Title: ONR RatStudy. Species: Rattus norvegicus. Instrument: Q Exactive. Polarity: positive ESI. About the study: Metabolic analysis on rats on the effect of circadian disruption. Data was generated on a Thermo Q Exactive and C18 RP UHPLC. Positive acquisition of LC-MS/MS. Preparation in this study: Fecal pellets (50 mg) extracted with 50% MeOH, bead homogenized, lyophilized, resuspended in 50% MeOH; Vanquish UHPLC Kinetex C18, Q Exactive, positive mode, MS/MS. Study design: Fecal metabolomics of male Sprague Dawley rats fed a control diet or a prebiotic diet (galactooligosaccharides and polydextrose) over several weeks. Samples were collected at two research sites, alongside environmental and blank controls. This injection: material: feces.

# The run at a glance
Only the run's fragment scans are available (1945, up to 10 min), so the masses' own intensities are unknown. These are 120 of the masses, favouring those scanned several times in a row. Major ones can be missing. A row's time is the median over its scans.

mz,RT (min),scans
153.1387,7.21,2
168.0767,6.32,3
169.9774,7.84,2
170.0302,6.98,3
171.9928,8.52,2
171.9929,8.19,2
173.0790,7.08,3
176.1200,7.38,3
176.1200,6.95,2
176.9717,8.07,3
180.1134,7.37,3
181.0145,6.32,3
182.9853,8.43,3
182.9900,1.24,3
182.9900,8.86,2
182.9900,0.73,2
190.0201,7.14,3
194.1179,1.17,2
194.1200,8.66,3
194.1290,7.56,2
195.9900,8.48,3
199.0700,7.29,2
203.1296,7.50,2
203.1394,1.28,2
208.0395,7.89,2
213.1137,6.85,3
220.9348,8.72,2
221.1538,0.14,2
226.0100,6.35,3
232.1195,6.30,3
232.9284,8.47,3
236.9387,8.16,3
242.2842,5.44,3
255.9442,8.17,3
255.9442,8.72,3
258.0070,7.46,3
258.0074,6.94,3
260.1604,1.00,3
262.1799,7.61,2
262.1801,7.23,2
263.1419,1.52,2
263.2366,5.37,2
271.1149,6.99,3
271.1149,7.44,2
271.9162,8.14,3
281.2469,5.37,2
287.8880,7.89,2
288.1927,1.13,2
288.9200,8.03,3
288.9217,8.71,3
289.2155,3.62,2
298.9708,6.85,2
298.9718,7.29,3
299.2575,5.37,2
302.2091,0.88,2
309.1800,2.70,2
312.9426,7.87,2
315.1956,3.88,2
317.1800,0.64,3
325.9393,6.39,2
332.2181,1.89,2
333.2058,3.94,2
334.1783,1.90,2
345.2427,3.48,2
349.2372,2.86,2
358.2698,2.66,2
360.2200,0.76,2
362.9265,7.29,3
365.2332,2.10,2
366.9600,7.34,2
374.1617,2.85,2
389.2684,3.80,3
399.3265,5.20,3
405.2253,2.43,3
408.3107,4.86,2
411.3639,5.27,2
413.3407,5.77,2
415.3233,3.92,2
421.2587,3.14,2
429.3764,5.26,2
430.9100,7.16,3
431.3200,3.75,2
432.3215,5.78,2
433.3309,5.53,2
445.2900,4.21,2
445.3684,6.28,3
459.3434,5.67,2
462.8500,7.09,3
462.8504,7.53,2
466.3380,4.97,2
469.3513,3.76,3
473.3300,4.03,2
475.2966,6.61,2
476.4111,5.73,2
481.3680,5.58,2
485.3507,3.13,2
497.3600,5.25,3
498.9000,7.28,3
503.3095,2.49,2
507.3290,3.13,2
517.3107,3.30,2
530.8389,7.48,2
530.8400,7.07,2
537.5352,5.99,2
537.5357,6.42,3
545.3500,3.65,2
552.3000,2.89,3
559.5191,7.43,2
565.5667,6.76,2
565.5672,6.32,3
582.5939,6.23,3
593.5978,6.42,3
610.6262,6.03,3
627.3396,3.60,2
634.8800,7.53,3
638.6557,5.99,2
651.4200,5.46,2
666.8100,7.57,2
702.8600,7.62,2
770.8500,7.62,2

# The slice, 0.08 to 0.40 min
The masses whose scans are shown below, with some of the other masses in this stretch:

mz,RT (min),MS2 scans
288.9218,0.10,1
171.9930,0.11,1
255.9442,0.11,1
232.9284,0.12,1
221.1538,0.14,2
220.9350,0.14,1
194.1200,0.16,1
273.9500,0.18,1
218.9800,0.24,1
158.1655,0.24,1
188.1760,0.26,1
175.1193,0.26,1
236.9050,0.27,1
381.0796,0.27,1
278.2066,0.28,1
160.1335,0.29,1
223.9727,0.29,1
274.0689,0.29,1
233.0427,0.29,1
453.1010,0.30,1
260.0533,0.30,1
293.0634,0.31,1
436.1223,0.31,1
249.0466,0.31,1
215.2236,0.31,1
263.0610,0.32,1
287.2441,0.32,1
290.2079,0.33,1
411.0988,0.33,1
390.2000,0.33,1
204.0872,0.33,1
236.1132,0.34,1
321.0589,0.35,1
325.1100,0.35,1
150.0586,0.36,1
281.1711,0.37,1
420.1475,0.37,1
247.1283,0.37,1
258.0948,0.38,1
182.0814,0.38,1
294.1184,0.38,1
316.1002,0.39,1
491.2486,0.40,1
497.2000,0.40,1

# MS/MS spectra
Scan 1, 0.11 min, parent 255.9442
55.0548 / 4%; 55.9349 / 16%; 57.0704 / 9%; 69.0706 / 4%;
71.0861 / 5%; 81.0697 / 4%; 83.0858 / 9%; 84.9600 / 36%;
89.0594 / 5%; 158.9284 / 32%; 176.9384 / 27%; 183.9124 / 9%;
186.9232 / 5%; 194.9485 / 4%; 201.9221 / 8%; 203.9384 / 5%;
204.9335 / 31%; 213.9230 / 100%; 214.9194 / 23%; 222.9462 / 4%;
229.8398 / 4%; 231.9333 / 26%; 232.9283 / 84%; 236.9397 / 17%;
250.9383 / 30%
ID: Likely inorganic or metal-containing ion. Estimated probability 0.80.

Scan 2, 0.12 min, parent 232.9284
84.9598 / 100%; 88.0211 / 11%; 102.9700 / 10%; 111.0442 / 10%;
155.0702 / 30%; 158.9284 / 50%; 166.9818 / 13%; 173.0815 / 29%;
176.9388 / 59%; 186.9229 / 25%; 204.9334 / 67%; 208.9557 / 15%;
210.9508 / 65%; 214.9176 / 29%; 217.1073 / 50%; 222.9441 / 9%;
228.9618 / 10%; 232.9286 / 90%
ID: Likely inorganic or metal-containing ion. Estimated probability 0.80.

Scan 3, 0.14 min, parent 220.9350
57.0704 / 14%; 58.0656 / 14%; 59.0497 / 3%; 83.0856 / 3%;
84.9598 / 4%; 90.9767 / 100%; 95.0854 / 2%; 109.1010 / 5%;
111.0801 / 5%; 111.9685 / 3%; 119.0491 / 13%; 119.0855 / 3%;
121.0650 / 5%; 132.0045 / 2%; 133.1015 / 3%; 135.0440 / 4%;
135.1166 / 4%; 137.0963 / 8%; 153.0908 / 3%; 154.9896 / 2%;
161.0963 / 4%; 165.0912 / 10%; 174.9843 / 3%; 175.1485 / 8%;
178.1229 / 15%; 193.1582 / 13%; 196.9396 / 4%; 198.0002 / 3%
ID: Unassigned.

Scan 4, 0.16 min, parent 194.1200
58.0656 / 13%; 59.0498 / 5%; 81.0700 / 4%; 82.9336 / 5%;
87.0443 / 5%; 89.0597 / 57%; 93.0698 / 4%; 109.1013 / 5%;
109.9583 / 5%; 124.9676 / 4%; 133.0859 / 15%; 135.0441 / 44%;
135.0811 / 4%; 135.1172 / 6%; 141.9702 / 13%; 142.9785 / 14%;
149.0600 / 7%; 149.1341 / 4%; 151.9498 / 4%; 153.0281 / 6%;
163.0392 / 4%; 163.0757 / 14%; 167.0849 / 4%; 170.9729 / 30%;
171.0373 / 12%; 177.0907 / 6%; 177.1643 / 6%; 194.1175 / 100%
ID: Ion C11H16NO2+, likely [M+H]+ of C11H15NO2; structure open. Estimated probability 0.85.
Peak assignments:
  58.0656 C3H8N+
  59.0498 C3H7O+
  81.0700 C6H9+
  87.0443 C4H7O2+
  93.0698 C7H9+
  109.1013 C8H13+ (loss of C3H3NO2)
  135.0441 C8H7O2+ (loss of C3H9N)
  135.0811 C9H11O+ (loss of C2H5NO)
  135.1172 C10H15+ (loss of CHNO2)
  149.0600 C9H9O2+ (loss of C2H7N)
  163.0757 C10H11O2+ (loss of CH5N)
  177.0907 C11H13O2+ (loss of NH3)
  194.1175 C11H16NO2+ precursor

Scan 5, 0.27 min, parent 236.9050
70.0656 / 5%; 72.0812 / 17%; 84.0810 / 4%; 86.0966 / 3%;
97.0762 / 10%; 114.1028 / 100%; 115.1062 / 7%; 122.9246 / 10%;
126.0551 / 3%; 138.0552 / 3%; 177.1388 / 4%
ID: Unknown.

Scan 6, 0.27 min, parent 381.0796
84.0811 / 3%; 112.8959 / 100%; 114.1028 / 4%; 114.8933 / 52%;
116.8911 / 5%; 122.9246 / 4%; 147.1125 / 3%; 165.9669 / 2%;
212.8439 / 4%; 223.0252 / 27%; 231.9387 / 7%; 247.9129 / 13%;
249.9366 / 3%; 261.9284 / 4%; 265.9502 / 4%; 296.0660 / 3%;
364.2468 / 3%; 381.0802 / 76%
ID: Likely inorganic or metal-containing ion. Estimated probability 0.80.

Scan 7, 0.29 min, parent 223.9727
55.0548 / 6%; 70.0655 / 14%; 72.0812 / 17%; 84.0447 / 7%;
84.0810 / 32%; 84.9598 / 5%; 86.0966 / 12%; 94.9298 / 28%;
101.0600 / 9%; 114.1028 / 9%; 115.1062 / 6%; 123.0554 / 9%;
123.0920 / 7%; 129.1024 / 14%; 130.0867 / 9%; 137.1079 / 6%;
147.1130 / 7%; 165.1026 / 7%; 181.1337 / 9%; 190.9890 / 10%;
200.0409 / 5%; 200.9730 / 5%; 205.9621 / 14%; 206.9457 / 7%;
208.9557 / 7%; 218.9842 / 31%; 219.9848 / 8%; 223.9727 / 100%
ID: Losses from the precursor: NH3 to 206.9457, H2O to 205.9621, C5H7NO3 to 94.9298.

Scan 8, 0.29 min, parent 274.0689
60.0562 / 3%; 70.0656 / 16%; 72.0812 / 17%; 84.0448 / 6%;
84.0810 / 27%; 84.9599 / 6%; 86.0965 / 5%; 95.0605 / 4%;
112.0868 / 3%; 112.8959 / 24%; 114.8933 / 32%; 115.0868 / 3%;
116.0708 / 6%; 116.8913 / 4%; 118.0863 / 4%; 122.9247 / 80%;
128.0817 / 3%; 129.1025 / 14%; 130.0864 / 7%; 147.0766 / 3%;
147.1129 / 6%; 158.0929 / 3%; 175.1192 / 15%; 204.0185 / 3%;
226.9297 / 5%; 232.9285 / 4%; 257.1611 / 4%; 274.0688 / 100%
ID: Small ions: 118.0863 C5H12NO2+, 116.0708 C5H10NO2+, 86.0965 C5H12N+, 84.0810 C5H10N+, 84.0448 C4H6NO+, 72.0812 C4H10N+, 70.0656 C4H8N+.

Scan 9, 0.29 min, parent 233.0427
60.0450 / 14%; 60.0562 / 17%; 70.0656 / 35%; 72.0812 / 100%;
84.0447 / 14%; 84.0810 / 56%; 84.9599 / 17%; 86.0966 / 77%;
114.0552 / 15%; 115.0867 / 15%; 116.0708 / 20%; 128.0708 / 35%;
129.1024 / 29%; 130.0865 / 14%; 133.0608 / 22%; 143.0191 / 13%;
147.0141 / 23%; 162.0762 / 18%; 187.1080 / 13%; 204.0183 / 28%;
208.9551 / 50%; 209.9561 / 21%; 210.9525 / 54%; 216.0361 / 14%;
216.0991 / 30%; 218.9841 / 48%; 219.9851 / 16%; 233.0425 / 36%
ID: Small ions: 116.0708 C5H10NO2+, 114.0552 C5H8NO2+, 84.0810 C5H10N+, 84.0447 C4H6NO+, 72.0812 C4H10N+, 70.0656 C4H8N+, 60.0450 C2H6NO+.

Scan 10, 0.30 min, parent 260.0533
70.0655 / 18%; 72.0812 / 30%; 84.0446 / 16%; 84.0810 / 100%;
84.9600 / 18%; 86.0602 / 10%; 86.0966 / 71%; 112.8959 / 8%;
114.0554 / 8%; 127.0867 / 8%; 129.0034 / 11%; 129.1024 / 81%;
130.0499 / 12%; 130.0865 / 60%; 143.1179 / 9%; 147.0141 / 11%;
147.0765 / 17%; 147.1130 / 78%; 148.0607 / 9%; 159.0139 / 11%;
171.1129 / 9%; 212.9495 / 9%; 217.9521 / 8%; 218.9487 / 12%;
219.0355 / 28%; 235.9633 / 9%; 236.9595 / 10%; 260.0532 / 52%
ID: Ion formula probably C11H11NNaO5+. This ion alone may not settle the call. Much of the strong signal is not assigned to this ion.

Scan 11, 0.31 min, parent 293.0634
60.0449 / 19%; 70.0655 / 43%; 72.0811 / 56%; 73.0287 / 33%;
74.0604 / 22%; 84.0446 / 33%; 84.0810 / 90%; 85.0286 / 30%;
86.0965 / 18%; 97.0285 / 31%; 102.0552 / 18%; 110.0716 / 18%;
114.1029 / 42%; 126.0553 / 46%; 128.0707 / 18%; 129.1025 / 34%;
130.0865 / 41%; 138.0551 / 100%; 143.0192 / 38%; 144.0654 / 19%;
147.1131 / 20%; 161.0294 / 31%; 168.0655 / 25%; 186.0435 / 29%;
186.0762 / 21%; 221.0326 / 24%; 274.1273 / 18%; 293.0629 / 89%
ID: Small ions: 144.0654 C6H10NO3+, 102.0552 C4H8NO2+, 86.0965 C5H12N+, 85.0286 C4H5O2+, 84.0810 C5H10N+, 84.0446 C4H6NO+, 74.0604 C3H8NO+, 73.0287 C3H5O2+, 72.0811 C4H10N+, 70.0655 C4H8N+, 60.0449 C2H6NO+.

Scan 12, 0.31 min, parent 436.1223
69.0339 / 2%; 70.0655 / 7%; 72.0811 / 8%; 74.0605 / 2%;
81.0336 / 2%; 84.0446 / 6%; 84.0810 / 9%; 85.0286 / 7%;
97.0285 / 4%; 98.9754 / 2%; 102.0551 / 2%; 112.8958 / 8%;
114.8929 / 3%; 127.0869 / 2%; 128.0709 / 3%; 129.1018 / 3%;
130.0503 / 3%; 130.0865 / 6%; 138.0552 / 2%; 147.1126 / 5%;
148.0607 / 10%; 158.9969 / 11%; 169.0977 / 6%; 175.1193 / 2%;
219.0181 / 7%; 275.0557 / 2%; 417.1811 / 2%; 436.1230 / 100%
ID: Ion C15H27KNO11+, likely [M+K]+ of C15H27NO11; structure open. This ion alone may not settle the call. Estimated probability 0.83.
Peak assignments:
  69.0339 C4H5O+
  70.0655 C4H8N+
  72.0811 C4H10N+
  74.0605 C3H8NO+
  81.0336 C5H5O+
  84.0446 C4H6NO+
  84.0810 C5H10N+
  85.0286 C4H5O2+
  97.0285 C5H5O2+
  102.0551 C4H8NO2+
  128.0709 C6H10NO2+
  130.0503 C5H8NO3+
  130.0865 C6H12NO2+
  138.0552 C7H8NO2+
  148.0607 C5H10NO4+
  275.0557 C12H14KNO4+•
  436.1230 C15H27KNO11+ precursor

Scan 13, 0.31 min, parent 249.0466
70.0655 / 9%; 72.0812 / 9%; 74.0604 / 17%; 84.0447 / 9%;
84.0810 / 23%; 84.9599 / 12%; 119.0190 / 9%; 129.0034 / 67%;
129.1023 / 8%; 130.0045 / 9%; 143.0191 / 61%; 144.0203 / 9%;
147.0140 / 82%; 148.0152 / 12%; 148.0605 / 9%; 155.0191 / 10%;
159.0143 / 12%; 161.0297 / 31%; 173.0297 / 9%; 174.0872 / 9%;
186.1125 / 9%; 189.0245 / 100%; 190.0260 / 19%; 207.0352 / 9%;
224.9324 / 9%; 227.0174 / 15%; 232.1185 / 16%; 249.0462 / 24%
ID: Losses from the precursor: C2H4O2 to 189.0245. Tentative formulas, best first: C6H9N4O7+ 0.55. The first would be C6H8N4O7 as [M+H]+. Under C6H9N4O7+: fragments: 207.0352 C4H7N4O6+, 189.0245 C4H5N4O5+, 173.0297 C4H5N4O4+, 84.0447 C4H6NO+, 74.0604 C3H8NO+, 70.0655 C4H8N+.

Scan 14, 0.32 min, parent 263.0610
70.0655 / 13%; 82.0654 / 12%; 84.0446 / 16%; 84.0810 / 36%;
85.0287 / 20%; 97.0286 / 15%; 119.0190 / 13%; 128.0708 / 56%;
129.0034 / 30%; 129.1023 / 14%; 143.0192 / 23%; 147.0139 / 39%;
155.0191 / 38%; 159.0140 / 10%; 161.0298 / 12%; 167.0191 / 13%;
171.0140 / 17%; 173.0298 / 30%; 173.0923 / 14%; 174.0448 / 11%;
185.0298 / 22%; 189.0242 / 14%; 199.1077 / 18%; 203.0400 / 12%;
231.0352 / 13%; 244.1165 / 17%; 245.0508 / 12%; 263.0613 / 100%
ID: Losses from the precursor: H2O to 245.0508, CH4O to 231.0352, C2H4O2 to 203.0400. Small ions: 84.0446 C4H6NO+, 82.0654 C5H8N+, 70.0655 C4H8N+.

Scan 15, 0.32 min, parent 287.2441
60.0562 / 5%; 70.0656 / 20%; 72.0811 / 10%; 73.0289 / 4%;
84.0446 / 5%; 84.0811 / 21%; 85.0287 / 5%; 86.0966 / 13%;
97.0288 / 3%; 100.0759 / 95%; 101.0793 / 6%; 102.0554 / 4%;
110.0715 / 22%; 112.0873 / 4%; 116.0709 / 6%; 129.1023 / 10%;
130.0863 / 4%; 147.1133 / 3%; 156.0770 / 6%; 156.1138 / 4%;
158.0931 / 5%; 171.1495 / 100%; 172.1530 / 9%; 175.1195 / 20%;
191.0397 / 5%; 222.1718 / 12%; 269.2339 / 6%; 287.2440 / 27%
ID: Tentatively N1,N12-Diacetylspermine, CC(=O)NCCCNCCCCNCCCNC(C)=O (C14H30N4O2, [M+H]+). Estimated probability 0.69. Class: Carboximidic acids and derivatives.
Peak assignments:
  70.0656 C4H8N+
  72.0811 C4H10N+
  73.0289 C3H5O2+
  84.0446 C4H6NO+
  84.0811 C5H10N+
  85.0287 C4H5O2+
  86.0966 C5H12N+
  100.0759 C5H10NO+
  110.0715 C5H8N3+
  116.0709 C5H10NO2+
  129.1023 C6H13N2O+
  130.0863 C6H12NO2+
  156.0770 C6H10N3O2+
  158.0931 C6H12N3O2+
  171.1495 C9H19N2O+
  175.1195 C6H15N4O2+
  222.1718 C13H22N2O+•
  269.2339 C14H29N4O+ (loss of H2O)
  287.2440 C14H31N4O2+ precursor
Chance of each structure for C14H30N4O2 [M+H]+:
  N1,N12-Diacetylspermine, CC(=O)NCCCNCCCCNCCCNC(C)=O (69%)
  none of these (31%)

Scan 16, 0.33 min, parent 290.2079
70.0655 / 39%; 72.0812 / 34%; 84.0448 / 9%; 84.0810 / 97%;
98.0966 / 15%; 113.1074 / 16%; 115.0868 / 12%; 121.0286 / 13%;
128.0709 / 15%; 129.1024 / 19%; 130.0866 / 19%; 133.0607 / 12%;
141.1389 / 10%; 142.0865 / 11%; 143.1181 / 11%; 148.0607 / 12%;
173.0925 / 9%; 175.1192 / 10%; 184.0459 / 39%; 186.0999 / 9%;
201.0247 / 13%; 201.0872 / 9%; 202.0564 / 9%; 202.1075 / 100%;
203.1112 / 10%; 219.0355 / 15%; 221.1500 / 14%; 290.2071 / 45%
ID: Small ions: 141.1389 C8H17N2+, 115.0868 C5H11N2O+, 113.1074 C6H13N2+, 98.0966 C6H12N+, 84.0810 C5H10N+, 84.0448 C4H6NO+, 72.0812 C4H10N+, 70.0655 C4H8N+. Tentative formulas, best first: C13H28N3O4+ 0.16.

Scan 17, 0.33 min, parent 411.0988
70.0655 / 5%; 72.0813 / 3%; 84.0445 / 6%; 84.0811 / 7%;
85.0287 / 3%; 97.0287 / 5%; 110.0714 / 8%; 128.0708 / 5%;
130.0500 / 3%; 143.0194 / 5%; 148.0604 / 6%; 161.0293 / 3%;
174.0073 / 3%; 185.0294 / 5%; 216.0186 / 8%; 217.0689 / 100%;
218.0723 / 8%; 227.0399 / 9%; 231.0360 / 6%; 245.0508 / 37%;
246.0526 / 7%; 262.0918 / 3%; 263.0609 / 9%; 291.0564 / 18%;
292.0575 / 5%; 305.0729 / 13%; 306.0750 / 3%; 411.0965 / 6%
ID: Small ions: 84.0811 C5H10N+, 84.0445 C4H6NO+. Tentative formulas, best first: C19H20N2NaO5S+ 0.10.

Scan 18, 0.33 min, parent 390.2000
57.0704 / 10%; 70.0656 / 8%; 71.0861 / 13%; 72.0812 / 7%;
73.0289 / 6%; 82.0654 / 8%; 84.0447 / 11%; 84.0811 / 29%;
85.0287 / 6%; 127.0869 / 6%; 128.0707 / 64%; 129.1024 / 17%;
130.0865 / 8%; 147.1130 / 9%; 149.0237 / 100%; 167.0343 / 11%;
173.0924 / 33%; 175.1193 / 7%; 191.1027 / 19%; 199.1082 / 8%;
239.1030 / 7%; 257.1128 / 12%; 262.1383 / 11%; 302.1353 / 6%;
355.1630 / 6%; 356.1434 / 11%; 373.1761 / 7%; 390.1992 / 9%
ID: [M+H]+ of C15H27N5O7; a weak lead is CC(N)C(=O)NC(CCC(=O)NC(CCCC(N)C(=O)O)C(=O)O)C(N)=O or something close to it. Estimated probability 0.51. Class: Carboxylic acids and derivatives.
Peak assignments:
  57.0704 C4H9+
  70.0656 C4H8N+
  71.0861 C5H11+
  72.0812 C4H10N+
  73.0289 C3H5O2+
  82.0654 C5H8N+
  84.0447 C4H6NO+
  84.0811 C5H10N+
  85.0287 C4H5O2+
  127.0869 C6H11N2O+
  128.0707 C6H10NO2+
  129.1024 C6H13N2O+
  130.0865 C6H12NO2+
  147.1130 C6H15N2O2+
  149.0237 C8H5O3+
  173.0924 C7H13N2O3+
  175.1193 C6H15N4O2+
  191.1027 C7H15N2O4+
  199.1082 C9H15N2O3+
  239.1030 C11H15N2O4+
  257.1128 C11H17N2O5+
  262.1383 C10H20N3O5+
  302.1353 C12H20N3O6+ (loss of C3H8N2O)
  355.1630 C15H23N4O6+ (loss of H2O + NH3)
  390.1992 C15H28N5O7+ precursor
Chance of each structure for C15H27N5O7 [M+H]+:
  CC(N)C(=O)NC(CCC(=O)NC(CCCC(N)C(=O)O)C(=O)O)C(N)=O (40%)
  CC(N)C(=O)NC(CCC(=O)NC(CCCC(N)C(N)=O)C(=O)O)C(=O)O (in silico) (4%)
  none of these (56%)

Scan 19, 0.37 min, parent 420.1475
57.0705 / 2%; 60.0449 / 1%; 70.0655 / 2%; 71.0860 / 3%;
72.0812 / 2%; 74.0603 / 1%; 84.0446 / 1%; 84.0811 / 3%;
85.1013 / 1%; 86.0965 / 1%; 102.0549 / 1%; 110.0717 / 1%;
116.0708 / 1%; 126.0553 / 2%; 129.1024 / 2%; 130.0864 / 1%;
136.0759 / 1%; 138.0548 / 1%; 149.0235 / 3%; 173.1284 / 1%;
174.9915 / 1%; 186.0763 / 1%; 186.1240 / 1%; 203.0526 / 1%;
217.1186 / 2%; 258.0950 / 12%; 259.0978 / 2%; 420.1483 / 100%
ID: Appears at about the same time as scan 12, and the two masses fit one molecule, C15H27NO11, as [M+K]+ there and [M+Na]+ here. [M+Na]+ of C15H27NO11; a weak lead is COC1OC(CO)C(OC2OC(CO)C(O)C(O)C2NC(C)=O)C(O)C1O or something close to it. Estimated probability 0.51. Class: Organooxygen compounds. This ion alone may not settle the call.
Peak assignments:
  57.0705 C4H9+
  60.0449 C2H6NO+
  70.0655 C4H8N+
  71.0860 C5H11+
  72.0812 C4H10N+
  74.0603 C3H8NO+
  84.0446 C4H6NO+
  84.0811 C5H10N+
  85.1013 C6H13+
  86.0965 C5H12N+
  102.0549 C4H8NO2+
  116.0708 C5H10NO2+
  126.0553 C6H8NO2+
  130.0864 C6H12NO2+
  136.0759 C8H10NO+
  138.0548 C7H8NO2+
  149.0235 C8H5O3+
  186.0763 C8H12NO4+
  203.0526 C6H12NaO6+
  217.1186 C12H18NaO2+
  258.0950 C9H17NNaO6+
  420.1483 C15H27NNaO11+ precursor

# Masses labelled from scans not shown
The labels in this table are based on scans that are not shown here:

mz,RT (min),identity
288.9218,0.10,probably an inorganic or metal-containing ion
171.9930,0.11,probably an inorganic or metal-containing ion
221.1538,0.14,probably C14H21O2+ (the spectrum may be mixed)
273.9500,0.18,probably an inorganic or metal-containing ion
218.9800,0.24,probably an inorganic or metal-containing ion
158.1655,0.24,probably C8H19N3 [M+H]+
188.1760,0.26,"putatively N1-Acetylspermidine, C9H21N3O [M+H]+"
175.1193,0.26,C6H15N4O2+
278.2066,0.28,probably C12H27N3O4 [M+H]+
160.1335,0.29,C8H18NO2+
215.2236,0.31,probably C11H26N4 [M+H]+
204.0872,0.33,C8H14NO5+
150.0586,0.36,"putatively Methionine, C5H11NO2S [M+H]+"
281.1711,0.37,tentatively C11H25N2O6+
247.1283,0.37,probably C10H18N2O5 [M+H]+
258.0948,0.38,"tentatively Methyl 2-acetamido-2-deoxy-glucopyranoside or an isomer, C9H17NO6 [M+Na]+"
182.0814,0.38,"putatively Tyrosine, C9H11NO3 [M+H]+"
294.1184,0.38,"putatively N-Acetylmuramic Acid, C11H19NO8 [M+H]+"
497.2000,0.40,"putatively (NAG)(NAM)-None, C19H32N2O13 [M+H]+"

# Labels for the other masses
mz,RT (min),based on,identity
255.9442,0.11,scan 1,probably an inorganic or metal-containing ion
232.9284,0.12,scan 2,probably an inorganic or metal-containing ion
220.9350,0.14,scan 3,unknown
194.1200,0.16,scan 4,probably C11H15NO2 [M+H]+
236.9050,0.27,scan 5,unknown
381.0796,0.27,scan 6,probably an inorganic or metal-containing ion
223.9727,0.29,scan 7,unknown
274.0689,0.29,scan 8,unknown
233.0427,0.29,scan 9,unknown
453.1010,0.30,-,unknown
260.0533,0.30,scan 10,tentatively C11H11NNaO5+ (the spectrum may be mixed)
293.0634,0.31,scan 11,unknown
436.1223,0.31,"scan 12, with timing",probably [M+K]+ of the molecule that gives 420.1475 (C15H27NO11)
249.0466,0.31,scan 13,unknown
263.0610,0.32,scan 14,unknown
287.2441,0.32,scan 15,"tentatively N1,N12-Diacetylspermine, C14H30N4O2 [M+H]+"
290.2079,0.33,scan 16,unknown
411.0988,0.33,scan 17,unknown
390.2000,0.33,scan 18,"tentatively CC(N)C(=O)NC(CCC(=O)NC(CCCC(N)C(=O)O)C(=O)O)C(N)=O or an isomer, C15H27N5O7 [M+H]+"
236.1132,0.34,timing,probably [M+H]+ of the molecule that gives 258.0948 (tentatively Methyl 2-acetamido-2-deoxy-glucopyranoside or an isomer)
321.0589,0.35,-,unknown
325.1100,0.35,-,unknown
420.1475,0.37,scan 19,"tentatively COC1OC(CO)C(OC2OC(CO)C(O)C(O)C2NC(C)=O)C(O)C1O or an isomer, C15H27NO11 [M+Na]+"
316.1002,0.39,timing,probably [M+Na]+ of the molecule that gives 294.1184 (putatively N-Acetylmuramic Acid)
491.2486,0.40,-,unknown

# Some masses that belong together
- At 0.37 min, 2 masses probably come from one molecule, tentatively COC1OC(CO)C(OC2OC(CO)C(O)C(O)C2NC(C)=O)C(O)C1O or an isomer (C15H27NO11): 420.1475 [M+Na]+ and 436.1223 [M+K]+.
- At 0.38 min, 2 masses probably come from one molecule, tentatively Methyl 2-acetamido-2-deoxy-glucopyranoside or an isomer (C9H17NO6): 258.0948 [M+Na]+ and 236.1132 [M+H]+.
- At 0.38 min, 2 masses probably come from one molecule, putatively N-Acetylmuramic Acid (C11H19NO8): 294.1184 [M+H]+ and 316.1002 [M+Na]+.